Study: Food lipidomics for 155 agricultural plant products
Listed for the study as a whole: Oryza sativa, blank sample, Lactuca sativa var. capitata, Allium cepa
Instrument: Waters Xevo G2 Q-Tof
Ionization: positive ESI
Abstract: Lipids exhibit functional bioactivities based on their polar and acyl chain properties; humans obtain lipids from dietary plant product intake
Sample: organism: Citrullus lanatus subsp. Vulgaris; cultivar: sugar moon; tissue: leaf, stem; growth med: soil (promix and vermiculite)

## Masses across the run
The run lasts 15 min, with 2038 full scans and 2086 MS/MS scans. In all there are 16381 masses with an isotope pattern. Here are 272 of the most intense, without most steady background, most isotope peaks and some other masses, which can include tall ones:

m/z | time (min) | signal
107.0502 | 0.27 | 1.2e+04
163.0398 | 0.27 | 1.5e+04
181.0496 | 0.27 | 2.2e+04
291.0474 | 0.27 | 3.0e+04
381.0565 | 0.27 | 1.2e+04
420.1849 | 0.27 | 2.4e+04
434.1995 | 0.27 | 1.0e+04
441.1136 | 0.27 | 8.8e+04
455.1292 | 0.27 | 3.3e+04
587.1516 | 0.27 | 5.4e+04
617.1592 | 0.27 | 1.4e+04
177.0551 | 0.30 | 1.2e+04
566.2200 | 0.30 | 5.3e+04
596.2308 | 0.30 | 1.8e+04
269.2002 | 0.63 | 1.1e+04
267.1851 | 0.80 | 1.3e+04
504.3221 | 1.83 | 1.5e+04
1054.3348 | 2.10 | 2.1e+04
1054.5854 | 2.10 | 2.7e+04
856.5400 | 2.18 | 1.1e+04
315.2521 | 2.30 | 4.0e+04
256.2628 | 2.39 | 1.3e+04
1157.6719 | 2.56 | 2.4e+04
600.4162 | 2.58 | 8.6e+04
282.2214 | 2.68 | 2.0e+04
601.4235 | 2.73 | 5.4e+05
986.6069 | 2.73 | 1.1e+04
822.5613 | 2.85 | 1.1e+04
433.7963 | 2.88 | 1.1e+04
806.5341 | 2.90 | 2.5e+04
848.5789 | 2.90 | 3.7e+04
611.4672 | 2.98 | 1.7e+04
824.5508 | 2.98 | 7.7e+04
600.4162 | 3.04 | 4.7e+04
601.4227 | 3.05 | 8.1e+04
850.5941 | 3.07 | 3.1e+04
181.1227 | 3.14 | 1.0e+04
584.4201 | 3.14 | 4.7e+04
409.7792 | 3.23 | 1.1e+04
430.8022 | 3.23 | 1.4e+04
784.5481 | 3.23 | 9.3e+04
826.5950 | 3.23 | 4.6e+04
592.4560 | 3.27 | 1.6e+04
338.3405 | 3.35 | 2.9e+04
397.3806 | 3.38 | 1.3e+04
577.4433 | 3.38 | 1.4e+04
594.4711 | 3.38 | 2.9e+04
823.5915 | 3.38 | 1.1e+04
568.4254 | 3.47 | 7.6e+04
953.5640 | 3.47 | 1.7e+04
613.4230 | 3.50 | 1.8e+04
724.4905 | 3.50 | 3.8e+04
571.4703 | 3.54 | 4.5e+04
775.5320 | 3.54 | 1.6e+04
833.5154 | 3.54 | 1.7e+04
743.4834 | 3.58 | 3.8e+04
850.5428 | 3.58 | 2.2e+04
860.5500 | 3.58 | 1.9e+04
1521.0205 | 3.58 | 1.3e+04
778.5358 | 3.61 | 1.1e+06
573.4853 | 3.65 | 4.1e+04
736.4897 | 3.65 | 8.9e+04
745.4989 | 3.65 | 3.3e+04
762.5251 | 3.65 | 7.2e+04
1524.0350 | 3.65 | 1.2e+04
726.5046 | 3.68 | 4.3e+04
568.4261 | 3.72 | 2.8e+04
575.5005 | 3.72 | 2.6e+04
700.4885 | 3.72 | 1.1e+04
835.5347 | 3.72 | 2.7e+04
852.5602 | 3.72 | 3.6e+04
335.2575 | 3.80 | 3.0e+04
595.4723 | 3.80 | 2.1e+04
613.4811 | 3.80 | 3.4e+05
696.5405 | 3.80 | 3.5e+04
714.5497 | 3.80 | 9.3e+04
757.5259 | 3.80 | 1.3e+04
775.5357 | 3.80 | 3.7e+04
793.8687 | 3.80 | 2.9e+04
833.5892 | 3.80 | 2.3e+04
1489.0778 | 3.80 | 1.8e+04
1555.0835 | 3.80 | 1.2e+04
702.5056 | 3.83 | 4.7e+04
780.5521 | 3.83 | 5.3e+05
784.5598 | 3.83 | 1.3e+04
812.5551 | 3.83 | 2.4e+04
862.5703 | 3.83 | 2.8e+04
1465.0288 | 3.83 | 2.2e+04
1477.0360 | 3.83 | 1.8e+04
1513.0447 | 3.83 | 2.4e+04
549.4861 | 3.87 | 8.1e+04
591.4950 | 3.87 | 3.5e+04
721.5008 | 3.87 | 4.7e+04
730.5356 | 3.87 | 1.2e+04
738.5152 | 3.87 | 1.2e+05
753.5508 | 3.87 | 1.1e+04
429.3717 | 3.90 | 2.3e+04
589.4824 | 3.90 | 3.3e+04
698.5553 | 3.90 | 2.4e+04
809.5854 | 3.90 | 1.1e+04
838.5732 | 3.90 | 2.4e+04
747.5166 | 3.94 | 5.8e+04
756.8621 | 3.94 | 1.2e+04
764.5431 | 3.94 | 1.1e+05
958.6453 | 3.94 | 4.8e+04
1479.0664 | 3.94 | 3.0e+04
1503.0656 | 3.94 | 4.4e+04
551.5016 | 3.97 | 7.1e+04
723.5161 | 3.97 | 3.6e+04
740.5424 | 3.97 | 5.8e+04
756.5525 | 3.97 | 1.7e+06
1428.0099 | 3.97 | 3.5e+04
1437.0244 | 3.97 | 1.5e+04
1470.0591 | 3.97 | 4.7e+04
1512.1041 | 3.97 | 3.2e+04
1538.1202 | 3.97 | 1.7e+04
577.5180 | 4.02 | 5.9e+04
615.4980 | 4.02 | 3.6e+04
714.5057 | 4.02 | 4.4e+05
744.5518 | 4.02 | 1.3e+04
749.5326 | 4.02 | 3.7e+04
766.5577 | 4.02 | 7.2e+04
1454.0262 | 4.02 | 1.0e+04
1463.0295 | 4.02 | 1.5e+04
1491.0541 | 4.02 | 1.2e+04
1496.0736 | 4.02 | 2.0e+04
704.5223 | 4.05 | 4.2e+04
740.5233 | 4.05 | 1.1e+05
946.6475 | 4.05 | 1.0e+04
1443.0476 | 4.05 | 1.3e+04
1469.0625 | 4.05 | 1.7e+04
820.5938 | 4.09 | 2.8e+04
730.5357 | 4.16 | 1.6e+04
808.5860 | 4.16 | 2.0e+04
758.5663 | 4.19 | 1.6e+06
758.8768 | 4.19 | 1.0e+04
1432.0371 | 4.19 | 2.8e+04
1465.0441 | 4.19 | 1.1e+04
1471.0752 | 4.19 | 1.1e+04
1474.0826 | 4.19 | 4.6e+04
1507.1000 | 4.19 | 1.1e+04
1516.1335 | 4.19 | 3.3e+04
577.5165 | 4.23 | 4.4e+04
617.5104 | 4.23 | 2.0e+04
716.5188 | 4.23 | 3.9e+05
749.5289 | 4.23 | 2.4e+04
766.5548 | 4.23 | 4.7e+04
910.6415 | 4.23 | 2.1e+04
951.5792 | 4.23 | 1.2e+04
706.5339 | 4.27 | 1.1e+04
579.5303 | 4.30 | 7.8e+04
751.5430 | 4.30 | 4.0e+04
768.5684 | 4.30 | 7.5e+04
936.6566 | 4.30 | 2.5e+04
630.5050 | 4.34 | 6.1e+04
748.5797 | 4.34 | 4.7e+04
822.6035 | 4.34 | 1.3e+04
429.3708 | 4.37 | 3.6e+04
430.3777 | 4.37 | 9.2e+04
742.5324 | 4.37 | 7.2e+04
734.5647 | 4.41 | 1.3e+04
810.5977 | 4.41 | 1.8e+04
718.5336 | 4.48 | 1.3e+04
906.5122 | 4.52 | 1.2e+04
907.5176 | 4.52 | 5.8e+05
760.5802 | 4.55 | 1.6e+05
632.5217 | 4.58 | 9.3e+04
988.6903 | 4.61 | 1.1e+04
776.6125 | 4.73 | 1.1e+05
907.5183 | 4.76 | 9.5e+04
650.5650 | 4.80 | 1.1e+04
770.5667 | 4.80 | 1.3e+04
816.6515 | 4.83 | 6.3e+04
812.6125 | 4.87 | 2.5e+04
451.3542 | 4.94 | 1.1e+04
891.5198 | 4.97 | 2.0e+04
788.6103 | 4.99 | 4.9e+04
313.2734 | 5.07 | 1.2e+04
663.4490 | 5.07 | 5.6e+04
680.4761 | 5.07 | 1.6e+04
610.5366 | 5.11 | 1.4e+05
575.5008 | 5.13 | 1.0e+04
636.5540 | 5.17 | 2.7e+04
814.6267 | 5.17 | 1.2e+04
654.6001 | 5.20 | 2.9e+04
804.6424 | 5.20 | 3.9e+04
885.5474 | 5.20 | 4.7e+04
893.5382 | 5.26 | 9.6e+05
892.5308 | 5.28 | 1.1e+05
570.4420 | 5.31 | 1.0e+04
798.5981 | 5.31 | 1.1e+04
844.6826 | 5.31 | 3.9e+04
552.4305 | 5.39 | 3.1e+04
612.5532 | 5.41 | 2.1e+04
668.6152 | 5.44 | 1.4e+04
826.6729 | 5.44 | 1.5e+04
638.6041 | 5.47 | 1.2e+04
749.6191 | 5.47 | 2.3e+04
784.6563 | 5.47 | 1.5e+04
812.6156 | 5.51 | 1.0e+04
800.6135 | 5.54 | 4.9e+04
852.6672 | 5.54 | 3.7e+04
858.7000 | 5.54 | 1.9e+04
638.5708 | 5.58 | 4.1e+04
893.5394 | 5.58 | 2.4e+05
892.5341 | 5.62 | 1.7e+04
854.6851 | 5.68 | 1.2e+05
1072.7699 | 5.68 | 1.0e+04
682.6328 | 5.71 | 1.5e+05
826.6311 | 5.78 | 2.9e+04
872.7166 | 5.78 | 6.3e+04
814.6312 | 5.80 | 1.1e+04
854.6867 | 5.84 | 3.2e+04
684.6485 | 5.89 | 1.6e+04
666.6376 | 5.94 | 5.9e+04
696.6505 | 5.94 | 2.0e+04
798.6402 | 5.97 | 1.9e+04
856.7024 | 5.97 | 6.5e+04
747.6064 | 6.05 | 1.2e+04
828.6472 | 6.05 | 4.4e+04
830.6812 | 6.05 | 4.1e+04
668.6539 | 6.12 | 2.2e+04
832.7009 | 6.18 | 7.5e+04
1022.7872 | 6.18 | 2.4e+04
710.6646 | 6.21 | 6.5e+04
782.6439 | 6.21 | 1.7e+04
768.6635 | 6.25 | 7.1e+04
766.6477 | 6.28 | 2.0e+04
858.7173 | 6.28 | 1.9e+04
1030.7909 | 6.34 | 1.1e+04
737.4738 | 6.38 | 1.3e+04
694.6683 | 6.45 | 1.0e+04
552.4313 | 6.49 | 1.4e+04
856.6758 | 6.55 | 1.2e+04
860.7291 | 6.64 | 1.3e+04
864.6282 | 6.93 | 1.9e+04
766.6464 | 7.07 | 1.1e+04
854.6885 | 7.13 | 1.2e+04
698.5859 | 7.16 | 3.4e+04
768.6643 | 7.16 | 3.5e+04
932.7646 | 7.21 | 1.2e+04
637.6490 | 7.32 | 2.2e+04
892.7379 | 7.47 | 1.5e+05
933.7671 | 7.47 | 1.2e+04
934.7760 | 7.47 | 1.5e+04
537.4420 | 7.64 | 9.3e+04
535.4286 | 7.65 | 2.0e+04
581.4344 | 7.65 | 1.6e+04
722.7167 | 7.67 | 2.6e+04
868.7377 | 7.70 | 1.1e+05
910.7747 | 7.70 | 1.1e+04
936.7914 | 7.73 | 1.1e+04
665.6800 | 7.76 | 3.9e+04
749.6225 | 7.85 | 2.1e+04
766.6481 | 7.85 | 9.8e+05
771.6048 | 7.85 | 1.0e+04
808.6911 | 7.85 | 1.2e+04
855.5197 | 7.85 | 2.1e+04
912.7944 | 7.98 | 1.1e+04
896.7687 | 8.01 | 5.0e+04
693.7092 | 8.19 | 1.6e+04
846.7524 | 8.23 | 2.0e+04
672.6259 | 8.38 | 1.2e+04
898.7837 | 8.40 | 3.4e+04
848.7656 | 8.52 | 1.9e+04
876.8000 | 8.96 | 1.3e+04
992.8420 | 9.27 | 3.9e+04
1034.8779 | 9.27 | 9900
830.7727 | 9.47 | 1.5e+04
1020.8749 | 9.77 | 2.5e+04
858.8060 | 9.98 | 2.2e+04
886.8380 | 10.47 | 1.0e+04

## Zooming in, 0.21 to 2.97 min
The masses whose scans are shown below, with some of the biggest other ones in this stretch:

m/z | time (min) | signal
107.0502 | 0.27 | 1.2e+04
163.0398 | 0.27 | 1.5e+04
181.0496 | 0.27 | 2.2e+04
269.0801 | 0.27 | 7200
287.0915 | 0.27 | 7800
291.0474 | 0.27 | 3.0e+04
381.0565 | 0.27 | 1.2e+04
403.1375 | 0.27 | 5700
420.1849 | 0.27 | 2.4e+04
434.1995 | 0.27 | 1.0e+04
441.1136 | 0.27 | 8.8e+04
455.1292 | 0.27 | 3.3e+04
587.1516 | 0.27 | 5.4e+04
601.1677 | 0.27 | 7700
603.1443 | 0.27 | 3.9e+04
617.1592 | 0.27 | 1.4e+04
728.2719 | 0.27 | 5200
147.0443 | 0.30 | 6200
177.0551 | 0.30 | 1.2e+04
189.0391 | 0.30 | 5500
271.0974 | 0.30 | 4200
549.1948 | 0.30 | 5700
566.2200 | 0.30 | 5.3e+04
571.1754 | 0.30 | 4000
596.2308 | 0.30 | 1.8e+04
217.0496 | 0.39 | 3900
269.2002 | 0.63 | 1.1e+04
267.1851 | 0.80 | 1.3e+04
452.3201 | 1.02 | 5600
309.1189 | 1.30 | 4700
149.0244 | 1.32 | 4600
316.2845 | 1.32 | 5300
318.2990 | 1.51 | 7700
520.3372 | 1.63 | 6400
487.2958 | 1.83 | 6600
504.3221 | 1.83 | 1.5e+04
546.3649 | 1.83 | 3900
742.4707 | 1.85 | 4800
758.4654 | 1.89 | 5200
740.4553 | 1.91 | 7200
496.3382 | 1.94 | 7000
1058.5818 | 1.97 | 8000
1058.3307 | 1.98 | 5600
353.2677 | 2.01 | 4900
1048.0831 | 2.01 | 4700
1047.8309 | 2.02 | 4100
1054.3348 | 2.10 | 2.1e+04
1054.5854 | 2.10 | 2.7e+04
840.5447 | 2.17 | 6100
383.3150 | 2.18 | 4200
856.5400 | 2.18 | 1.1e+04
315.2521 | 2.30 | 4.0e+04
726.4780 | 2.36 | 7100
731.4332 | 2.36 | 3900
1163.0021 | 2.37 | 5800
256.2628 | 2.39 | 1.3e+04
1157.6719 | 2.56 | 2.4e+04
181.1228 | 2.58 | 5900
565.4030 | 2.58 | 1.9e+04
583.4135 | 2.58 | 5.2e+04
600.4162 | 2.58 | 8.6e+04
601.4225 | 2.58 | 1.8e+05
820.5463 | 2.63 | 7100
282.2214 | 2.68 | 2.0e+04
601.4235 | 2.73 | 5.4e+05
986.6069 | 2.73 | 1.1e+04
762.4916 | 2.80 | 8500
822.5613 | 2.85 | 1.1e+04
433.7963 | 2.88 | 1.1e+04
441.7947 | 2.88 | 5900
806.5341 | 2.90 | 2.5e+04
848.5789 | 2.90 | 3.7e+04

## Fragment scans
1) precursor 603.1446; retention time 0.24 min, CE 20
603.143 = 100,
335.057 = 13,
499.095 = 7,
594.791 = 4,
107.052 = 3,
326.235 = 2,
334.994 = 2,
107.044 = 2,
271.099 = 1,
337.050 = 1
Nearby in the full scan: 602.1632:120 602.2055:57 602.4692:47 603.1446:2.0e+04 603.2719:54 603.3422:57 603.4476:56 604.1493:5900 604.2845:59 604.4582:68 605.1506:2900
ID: [2M+Na]+ of C15H14O6; best candidate, uncertain: epicatechin, Oc1cc(O)c2c(c1)OC(c1ccc(O)c(O)c1)C(O)C2. This ion alone may not settle the call.
Assigned peaks: 603.143 C30H28NaO12+ precursor | 499.095 C26H20NaO9+ (loss of C4H8O3) | 271.099 C16H15O4+

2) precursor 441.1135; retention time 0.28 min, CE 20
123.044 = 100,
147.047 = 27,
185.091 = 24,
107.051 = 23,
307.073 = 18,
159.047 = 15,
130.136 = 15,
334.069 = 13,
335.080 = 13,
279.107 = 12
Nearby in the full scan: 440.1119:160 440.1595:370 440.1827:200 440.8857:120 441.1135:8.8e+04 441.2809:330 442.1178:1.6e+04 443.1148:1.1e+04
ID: Candidate ion formulas, none certain: C19H25N2O6S2+ 0.08. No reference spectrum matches.

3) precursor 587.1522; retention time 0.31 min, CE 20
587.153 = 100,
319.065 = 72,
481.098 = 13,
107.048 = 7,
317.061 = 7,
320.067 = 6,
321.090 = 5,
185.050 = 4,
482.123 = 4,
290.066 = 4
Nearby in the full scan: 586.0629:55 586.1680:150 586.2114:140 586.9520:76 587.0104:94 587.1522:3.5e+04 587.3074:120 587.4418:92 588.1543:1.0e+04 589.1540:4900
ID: Candidate ion formulas, none certain: C24H31N2O13S+ 0.13. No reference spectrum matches.

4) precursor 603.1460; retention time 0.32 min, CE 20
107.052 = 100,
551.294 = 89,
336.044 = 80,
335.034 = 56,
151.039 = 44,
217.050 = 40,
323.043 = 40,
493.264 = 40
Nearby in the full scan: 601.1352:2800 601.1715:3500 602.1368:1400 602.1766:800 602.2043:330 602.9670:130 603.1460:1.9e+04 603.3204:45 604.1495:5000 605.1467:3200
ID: Best ion formula, uncertain: C30H28NaO12+. This ion alone may not settle the call.
Assigned peaks: 323.043 C14H11O9+ | 217.050 C12H9O4+ | 151.039 C8H7O3+

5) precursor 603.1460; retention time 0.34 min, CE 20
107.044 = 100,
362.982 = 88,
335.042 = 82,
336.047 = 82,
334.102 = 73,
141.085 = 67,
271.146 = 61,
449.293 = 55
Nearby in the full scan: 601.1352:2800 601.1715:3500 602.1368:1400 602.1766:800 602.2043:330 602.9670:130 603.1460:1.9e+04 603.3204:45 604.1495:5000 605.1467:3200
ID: Best ion formula, uncertain: C30H28NaO12+. This ion alone may not settle the call.

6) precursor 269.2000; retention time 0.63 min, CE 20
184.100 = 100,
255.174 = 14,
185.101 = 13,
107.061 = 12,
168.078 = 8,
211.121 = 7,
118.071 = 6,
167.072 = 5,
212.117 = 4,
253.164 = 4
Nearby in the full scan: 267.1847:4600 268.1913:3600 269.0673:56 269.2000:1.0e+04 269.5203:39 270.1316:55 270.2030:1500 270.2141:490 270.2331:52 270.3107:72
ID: Best structure, with high confidence: 6PPD, CC(C)CC(C)Nc1ccc(Nc2ccccc2)cc1 (C18H24N2, [M+H]+). This scan alone may not settle the call.
Chance of each structure for C18H24N2 [M+H]+: 6PPD, CC(C)CC(C)Nc1ccc(Nc2ccccc2)cc1 (0.93) | none of these (0.07)
Assigned peaks: 211.121 C14H15N2+ (*C(C)Nc1ccc(Nc2ccccc2)cc1) | 107.061 C6H7N2+ (loss of C12H18)

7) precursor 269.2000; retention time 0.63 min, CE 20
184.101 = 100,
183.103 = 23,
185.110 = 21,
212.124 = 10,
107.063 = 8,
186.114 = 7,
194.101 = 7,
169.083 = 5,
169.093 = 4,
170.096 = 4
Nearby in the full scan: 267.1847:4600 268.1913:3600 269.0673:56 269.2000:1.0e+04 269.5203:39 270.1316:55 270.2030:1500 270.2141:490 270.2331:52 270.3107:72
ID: [M+H]+ of C18H24N2; best candidate, uncertain: 6PPD, CC(C)CC(C)Nc1ccc(Nc2ccccc2)cc1. Class: Organonitrogen compounds.
Chance of each structure for C18H24N2 [M+H]+: 6PPD, CC(C)CC(C)Nc1ccc(Nc2ccccc2)cc1 (0.58) | N-(4-Methylpentan-2-yl)-N-phenylbenzene-1,4-diamine, CC(C)CC(C)N(c1ccccc1)c1ccc(N)cc1 (0.09) | 4-N-hexan-2-yl-1-N-phenylbenzene-1,4-diamine, CCCCC(C)Nc1ccc(Nc2ccccc2)cc1 (0.05) | none of these (0.28)

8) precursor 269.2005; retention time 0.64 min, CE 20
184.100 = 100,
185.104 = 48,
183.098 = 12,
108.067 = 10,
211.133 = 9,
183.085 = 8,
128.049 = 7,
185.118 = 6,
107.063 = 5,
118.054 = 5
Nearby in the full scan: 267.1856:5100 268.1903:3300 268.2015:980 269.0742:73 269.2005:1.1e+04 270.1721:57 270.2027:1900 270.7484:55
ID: Best structure, with high confidence: 6PPD, CC(C)CC(C)Nc1ccc(Nc2ccccc2)cc1 (C18H24N2, [M+H]+). This scan alone may not settle the call.
Chance of each structure for C18H24N2 [M+H]+: 6PPD, CC(C)CC(C)Nc1ccc(Nc2ccccc2)cc1 (0.93) | none of these (0.07)
Assigned peaks: 128.049 C9H6N+ (loss of C9H19N)

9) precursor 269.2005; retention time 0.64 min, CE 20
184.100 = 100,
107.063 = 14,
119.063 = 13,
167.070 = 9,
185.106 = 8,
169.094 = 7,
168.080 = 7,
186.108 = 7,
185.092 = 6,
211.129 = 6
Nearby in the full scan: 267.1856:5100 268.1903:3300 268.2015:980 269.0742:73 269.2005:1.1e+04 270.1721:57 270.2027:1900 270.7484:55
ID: [M+H]+ of C18H24N2; best candidate, uncertain: 6PPD, CC(C)CC(C)Nc1ccc(Nc2ccccc2)cc1.
Chance of each structure for C18H24N2 [M+H]+: 6PPD, CC(C)CC(C)Nc1ccc(Nc2ccccc2)cc1 (0.58) | N-(4-Methylpentan-2-yl)-N-phenylbenzene-1,4-diamine, CC(C)CC(C)N(c1ccccc1)c1ccc(N)cc1 (0.04) | 4-N-hexan-2-yl-1-N-phenylbenzene-1,4-diamine, CCCCC(C)Nc1ccc(Nc2ccccc2)cc1 (0.03) | none of these (0.35)
Assigned peaks: 168.080 C12H10N+ (loss of C6H15N)

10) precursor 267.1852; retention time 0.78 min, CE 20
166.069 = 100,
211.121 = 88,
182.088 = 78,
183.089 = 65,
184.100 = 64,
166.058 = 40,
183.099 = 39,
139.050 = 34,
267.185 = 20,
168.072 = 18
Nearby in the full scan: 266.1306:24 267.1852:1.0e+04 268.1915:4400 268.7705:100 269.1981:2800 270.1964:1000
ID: Composition C18H23N2+; not identified further. This scan alone may not settle the call. Much of the strong signal is not assigned to this ion.

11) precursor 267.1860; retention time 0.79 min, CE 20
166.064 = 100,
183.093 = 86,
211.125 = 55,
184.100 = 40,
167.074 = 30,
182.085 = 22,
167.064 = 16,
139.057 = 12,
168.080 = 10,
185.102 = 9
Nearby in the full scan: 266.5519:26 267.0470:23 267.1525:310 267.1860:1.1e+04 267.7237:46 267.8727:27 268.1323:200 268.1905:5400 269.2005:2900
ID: Losses from the precursor: C4H8 to 211.125. No confident formula. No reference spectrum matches.

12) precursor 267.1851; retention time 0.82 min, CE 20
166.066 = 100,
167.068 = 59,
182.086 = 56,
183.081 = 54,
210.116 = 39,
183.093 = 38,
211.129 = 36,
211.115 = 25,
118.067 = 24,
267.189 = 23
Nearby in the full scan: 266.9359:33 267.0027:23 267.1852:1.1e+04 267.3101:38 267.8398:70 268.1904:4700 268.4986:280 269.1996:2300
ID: Composition C18H23N2+; not identified further.
Assigned peaks: 183.093 C12H11N2+ (loss of C6H12) | 166.066 C12H8N+ (loss of C6H15N)

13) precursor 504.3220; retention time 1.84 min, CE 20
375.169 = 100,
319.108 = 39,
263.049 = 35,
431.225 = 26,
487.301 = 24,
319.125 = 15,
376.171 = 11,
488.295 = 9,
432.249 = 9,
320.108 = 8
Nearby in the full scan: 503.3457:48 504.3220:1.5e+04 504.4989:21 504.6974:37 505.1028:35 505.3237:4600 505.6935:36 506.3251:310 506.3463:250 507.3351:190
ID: Best ion formula, uncertain: C29H47NO4P+.
Chance of each structure for C29H43O4P [M+NH4]+: CC(C)(C)c1cc2c(c(C(C)(C)C)c1)OP(=O)(O)Oc1c(cc(C(C)(C)C)cc1C(C)(C)C)C2 (0.49) | none of these (0.51)
Assigned peaks: 488.295 C28H43NO4P+ (loss of CH4) | 487.301 C29H44O4P+ (loss of NH3) | 375.169 C21H28O4P+ (loss of C8H19N) | 320.108 C16H19NO4P+ (loss of C13H28) | 319.108 C17H20O4P+ (loss of C12H27N)

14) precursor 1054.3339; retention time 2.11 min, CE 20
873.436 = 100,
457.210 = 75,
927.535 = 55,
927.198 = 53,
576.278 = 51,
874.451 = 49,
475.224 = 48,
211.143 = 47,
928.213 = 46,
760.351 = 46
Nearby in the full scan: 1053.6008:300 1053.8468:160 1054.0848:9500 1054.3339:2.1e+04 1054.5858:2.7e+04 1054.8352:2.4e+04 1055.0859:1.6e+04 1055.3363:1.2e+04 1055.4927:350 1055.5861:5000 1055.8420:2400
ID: Likely multiply charged ion. This ion alone may not settle the call. The spectrum may be mixed.

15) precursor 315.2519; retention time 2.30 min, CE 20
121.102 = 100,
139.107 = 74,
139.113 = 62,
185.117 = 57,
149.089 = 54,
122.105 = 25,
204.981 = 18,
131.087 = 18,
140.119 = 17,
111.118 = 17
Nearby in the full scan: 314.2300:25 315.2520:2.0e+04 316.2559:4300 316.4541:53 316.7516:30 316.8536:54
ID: [M+H]+ of C18H34O4; best candidate, uncertain: Dibutyl sebacate, CCCCOC(=O)CCCCCCCCC(=O)OCCCC.
Chance of each structure for C18H34O4 [M+H]+: Dibutyl sebacate, CCCCOC(=O)CCCCCCCCC(=O)OCCCC (0.58) | 10-octoxy-10-oxodecanoic acid, CCCCCCCCOC(=O)CCCCCCCCC(=O)O (0.06) | none of these (0.36)
Assigned peaks: 185.117 C10H17O3+ (loss of C8H18O) | 139.113 C9H15O+ (loss of C9H20O3) | 131.087 C10H11+ | 111.118 C8H15+

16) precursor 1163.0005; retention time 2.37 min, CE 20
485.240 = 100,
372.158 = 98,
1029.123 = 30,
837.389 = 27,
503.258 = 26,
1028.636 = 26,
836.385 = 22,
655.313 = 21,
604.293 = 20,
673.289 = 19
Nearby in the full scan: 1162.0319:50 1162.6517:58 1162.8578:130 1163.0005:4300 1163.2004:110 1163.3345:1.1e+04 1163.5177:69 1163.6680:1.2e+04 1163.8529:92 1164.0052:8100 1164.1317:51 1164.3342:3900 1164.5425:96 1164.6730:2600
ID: Likely multiply charged ion. This ion alone may not settle the call. The spectrum may be mixed.

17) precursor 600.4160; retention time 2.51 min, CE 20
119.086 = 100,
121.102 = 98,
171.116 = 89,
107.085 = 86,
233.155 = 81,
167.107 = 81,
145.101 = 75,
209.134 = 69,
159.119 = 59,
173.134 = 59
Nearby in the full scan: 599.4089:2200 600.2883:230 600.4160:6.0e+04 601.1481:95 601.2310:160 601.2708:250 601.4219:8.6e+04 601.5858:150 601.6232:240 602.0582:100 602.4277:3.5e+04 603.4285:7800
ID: Small ions: 119.086 C9H11+. No confident formula. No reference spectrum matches.

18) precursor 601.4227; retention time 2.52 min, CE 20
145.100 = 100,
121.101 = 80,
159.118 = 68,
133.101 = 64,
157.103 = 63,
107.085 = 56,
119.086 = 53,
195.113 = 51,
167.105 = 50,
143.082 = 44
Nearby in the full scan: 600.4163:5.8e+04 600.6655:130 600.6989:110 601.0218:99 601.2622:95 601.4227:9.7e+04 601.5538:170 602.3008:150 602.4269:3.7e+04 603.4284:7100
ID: Composition C40H57O4+; not identified further.
Assigned peaks: 159.118 C12H15+ | 157.103 C12H13+ | 145.100 C11H13+ | 133.101 C10H13+ | 119.086 C9H11+ | 107.085 C8H11+

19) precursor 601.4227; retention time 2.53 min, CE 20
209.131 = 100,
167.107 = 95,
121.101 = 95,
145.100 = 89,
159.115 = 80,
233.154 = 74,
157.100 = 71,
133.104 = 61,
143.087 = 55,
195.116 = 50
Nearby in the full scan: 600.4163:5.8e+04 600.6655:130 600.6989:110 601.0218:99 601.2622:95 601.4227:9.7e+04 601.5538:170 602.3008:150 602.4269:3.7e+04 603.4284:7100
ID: Composition C40H57O4+; not identified further. Class: Prenol lipids.
Assigned peaks: 233.154 C15H21O2+ | 209.131 C16H17+ | 195.116 C15H15+ | 167.107 C10H15O2+ | 159.115 C12H15+ | 157.100 C12H13+ | 145.100 C11H13+ | 143.087 C11H11+

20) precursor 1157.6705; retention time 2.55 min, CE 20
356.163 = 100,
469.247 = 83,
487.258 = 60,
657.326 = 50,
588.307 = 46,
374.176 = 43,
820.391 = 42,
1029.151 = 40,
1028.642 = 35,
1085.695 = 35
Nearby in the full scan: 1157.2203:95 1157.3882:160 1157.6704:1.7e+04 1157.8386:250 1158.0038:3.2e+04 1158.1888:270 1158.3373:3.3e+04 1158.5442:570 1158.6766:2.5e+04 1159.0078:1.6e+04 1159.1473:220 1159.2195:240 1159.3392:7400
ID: Likely multiply charged ion. This ion alone may not settle the call. The spectrum may be mixed.

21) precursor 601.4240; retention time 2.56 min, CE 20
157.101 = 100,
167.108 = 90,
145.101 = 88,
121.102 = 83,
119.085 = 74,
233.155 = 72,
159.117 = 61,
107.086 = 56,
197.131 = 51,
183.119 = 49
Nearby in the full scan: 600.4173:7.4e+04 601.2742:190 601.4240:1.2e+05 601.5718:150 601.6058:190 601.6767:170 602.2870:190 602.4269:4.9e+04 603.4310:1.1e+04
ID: Composition C40H57O4+; not identified further.
Assigned peaks: 233.155 C15H21O2+ | 197.131 C15H17+ | 167.108 C10H15O2+ | 159.117 C12H15+ | 157.101 C12H13+ | 145.101 C11H13+ | 119.085 C9H11+ | 107.086 C8H11+

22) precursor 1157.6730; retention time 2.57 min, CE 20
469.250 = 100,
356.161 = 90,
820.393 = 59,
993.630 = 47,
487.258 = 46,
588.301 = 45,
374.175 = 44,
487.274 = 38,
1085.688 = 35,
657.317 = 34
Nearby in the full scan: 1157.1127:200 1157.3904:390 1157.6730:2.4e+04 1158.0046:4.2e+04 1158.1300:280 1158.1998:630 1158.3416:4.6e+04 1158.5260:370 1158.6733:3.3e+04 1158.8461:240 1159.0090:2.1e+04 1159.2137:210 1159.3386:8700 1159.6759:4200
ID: Likely multiply charged ion. This ion alone may not settle the call. The spectrum may be mixed.

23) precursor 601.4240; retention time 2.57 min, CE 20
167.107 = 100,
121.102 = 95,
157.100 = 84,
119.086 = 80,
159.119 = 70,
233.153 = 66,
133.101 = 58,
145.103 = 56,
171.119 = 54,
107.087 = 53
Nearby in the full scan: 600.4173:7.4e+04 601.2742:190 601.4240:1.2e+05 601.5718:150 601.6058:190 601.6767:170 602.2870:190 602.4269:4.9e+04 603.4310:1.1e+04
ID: Composition C40H57O4+; not identified further.
Assigned peaks: 233.153 C15H21O2+ | 171.119 C13H15+ | 167.107 C10H15O2+ | 159.119 C12H15+ | 157.100 C12H13+ | 133.101 C10H13+ | 119.086 C9H11+ | 107.087 C8H11+

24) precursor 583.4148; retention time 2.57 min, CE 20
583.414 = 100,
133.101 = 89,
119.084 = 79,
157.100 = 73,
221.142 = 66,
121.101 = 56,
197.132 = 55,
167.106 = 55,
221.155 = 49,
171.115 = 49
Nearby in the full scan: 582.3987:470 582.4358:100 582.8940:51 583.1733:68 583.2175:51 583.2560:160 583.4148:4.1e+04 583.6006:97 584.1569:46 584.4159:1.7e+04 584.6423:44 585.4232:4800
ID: Best ion formula, uncertain: C40H55O3+.
Assigned peaks: 583.414 C40H55O3+ precursor | 221.155 C14H21O2+ | 197.132 C15H17+ | 167.106 C10H15O2+ | 157.100 C12H13+ | 133.101 C10H13+ | 119.084 C9H11+

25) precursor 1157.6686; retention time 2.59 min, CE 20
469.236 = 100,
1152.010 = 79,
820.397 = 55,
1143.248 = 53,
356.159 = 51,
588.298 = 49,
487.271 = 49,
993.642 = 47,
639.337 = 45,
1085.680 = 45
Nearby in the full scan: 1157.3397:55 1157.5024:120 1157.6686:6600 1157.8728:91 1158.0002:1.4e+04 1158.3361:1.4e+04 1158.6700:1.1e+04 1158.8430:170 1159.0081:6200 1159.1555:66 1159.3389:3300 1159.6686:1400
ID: Likely multiply charged ion. This ion alone may not settle the call. The spectrum may be mixed.

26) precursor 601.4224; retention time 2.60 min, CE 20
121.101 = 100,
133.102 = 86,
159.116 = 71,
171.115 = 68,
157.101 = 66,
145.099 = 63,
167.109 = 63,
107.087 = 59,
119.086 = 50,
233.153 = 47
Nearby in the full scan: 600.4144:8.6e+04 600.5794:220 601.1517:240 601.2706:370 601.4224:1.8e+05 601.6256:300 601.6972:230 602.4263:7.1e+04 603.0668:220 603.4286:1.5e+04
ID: Composition C40H57O4+; not identified further. Class: Prenol lipids.
Chance of each structure for C40H56O4 [M+H]+: 9'-cis-neoxanthin, CC(C=C=C1C(C)(C)CC(O)CC1(C)O)=CC=CC(C)=CC=CC=C(C)C=CC=C(C)C=CC12OC1(C)CC(O)CC2(C)C (0.25) | CC(C=CC=C(C)C=CC1=C(C)CC(O)CC1(C)C)=CC=CC=C(C)C=CC=C(C)C=CC1=C(C)C(O)(O)C(O)CC1(C)C (0.04) | none of these (0.71)
Assigned peaks: 233.153 C15H21O2+ | 159.116 C12H15+ | 157.101 C12H13+ | 133.102 C10H13+ | 119.086 C9H11+ | 107.087 C8H11+

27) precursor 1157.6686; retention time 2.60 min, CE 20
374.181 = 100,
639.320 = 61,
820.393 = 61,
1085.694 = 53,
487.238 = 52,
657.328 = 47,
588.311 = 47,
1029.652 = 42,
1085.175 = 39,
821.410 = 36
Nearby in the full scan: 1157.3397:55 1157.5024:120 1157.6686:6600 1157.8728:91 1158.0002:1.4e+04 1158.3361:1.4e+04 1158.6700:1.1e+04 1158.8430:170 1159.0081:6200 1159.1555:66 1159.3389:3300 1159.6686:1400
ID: Likely multiply charged ion. This ion alone may not settle the call. The spectrum may be mixed.

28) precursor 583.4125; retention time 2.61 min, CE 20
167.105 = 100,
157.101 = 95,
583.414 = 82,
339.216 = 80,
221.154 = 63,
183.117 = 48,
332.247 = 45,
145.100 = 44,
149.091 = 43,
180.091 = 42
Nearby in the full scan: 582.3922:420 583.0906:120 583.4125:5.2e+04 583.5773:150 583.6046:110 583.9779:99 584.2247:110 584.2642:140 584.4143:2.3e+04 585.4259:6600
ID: Best ion formula, uncertain: C40H55O3+. Much of the strong signal is not assigned to this ion.

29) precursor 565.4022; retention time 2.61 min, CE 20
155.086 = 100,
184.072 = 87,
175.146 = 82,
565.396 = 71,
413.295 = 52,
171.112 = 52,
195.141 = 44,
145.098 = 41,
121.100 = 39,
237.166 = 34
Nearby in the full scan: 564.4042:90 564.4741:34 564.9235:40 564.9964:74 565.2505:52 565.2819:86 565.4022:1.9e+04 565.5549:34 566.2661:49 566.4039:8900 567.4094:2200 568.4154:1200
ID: No confident formula. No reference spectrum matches.

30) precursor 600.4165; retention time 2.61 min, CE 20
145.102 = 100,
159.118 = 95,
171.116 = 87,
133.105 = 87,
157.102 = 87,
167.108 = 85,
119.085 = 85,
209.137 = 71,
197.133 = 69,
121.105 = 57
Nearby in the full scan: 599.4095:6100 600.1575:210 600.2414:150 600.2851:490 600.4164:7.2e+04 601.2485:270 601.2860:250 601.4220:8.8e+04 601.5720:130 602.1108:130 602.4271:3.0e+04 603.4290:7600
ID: No confident formula. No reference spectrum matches.

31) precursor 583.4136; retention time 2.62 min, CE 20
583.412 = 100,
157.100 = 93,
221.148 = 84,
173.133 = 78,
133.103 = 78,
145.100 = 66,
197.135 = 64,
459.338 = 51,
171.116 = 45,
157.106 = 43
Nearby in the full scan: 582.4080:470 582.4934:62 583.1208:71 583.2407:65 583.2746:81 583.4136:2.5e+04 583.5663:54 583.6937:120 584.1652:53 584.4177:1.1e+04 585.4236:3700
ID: Best ion formula, uncertain: C40H55O3+. Much of the strong signal is not assigned to this ion.

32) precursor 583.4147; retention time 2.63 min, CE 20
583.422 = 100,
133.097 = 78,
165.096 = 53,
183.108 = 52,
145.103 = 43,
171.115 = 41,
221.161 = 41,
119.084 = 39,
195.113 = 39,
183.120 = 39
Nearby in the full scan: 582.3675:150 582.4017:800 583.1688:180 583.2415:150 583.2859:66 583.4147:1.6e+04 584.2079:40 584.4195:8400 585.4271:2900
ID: Best ion formula, uncertain: C40H55O3+. Much of the strong signal is not assigned to this ion.

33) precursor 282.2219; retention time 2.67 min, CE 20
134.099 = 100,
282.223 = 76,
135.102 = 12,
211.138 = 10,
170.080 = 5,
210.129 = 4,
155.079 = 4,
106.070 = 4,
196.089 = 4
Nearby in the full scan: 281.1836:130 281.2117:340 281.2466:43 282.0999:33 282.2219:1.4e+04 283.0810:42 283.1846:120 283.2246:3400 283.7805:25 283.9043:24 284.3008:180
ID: Best ion formula, uncertain: C20H28N+. This scan alone may not settle the call. Much of the strong signal is not assigned to this ion.

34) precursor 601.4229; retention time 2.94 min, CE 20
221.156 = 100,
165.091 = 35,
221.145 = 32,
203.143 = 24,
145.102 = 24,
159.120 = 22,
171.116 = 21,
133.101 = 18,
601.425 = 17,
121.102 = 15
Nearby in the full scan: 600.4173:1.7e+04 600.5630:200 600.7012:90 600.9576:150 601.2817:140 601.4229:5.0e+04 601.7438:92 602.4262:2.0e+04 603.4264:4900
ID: Composition C40H57O4+; not identified further. This scan alone may not settle the call.
Assigned peaks: 601.425 C40H57O4+ precursor | 221.156 C14H21O2+ | 203.143 C14H19O+ | 171.116 C13H15+ | 165.091 C10H13O2+ | 145.102 C11H13+ | 133.101 C10H13+

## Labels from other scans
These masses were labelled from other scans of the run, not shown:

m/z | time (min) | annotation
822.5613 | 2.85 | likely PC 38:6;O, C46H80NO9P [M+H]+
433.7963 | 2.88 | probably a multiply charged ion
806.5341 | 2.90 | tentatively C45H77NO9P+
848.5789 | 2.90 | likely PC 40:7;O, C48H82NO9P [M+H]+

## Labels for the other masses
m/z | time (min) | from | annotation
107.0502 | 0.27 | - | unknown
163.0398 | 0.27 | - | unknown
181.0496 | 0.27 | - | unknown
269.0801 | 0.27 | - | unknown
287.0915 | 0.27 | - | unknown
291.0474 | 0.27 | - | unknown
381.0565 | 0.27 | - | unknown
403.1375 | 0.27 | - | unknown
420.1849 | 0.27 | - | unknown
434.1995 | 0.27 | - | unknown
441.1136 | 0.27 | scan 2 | unknown
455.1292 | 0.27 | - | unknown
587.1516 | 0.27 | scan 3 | unknown
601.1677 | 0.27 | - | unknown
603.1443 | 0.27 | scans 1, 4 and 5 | tentatively epicatechin, C15H14O6 [2M+Na]+
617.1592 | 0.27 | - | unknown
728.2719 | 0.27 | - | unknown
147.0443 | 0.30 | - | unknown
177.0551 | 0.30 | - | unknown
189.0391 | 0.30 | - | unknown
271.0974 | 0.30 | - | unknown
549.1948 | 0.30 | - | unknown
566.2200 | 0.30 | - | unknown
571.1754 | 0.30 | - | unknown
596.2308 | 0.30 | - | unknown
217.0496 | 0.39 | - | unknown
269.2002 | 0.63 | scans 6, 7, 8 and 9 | likely 6PPD, C18H24N2 [M+H]+, usually a lab contaminant
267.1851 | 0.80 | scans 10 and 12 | probably C18H23N2+ (the spectrum may be mixed)
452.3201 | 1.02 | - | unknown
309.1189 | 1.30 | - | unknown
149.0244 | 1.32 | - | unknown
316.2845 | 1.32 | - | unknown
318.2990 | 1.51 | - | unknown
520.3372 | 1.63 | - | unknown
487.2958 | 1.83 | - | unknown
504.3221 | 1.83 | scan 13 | tentatively C29H47NO4P+
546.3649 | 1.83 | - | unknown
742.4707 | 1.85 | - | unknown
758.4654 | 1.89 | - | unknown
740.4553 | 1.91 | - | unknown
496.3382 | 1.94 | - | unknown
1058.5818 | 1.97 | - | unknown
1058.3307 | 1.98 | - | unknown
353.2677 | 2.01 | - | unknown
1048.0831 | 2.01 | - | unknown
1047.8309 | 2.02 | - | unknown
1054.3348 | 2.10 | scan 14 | probably a multiply charged ion
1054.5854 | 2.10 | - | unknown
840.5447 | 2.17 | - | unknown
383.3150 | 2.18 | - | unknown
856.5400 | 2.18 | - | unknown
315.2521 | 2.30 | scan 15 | tentatively Dibutyl sebacate, C18H34O4 [M+H]+, usually a lab contaminant
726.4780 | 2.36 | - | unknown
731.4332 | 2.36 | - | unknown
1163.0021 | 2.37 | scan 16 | probably a multiply charged ion
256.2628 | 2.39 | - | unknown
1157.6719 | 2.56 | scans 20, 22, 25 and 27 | probably a multiply charged ion
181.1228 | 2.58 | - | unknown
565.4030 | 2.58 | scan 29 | unknown
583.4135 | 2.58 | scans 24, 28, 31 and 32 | tentatively C40H55O3+
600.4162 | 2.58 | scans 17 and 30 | unknown
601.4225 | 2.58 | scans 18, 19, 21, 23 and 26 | C40H57O4+
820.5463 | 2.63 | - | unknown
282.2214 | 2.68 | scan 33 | tentatively C20H28N+ (the spectrum may be mixed)
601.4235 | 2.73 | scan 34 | probably C40H57O4+
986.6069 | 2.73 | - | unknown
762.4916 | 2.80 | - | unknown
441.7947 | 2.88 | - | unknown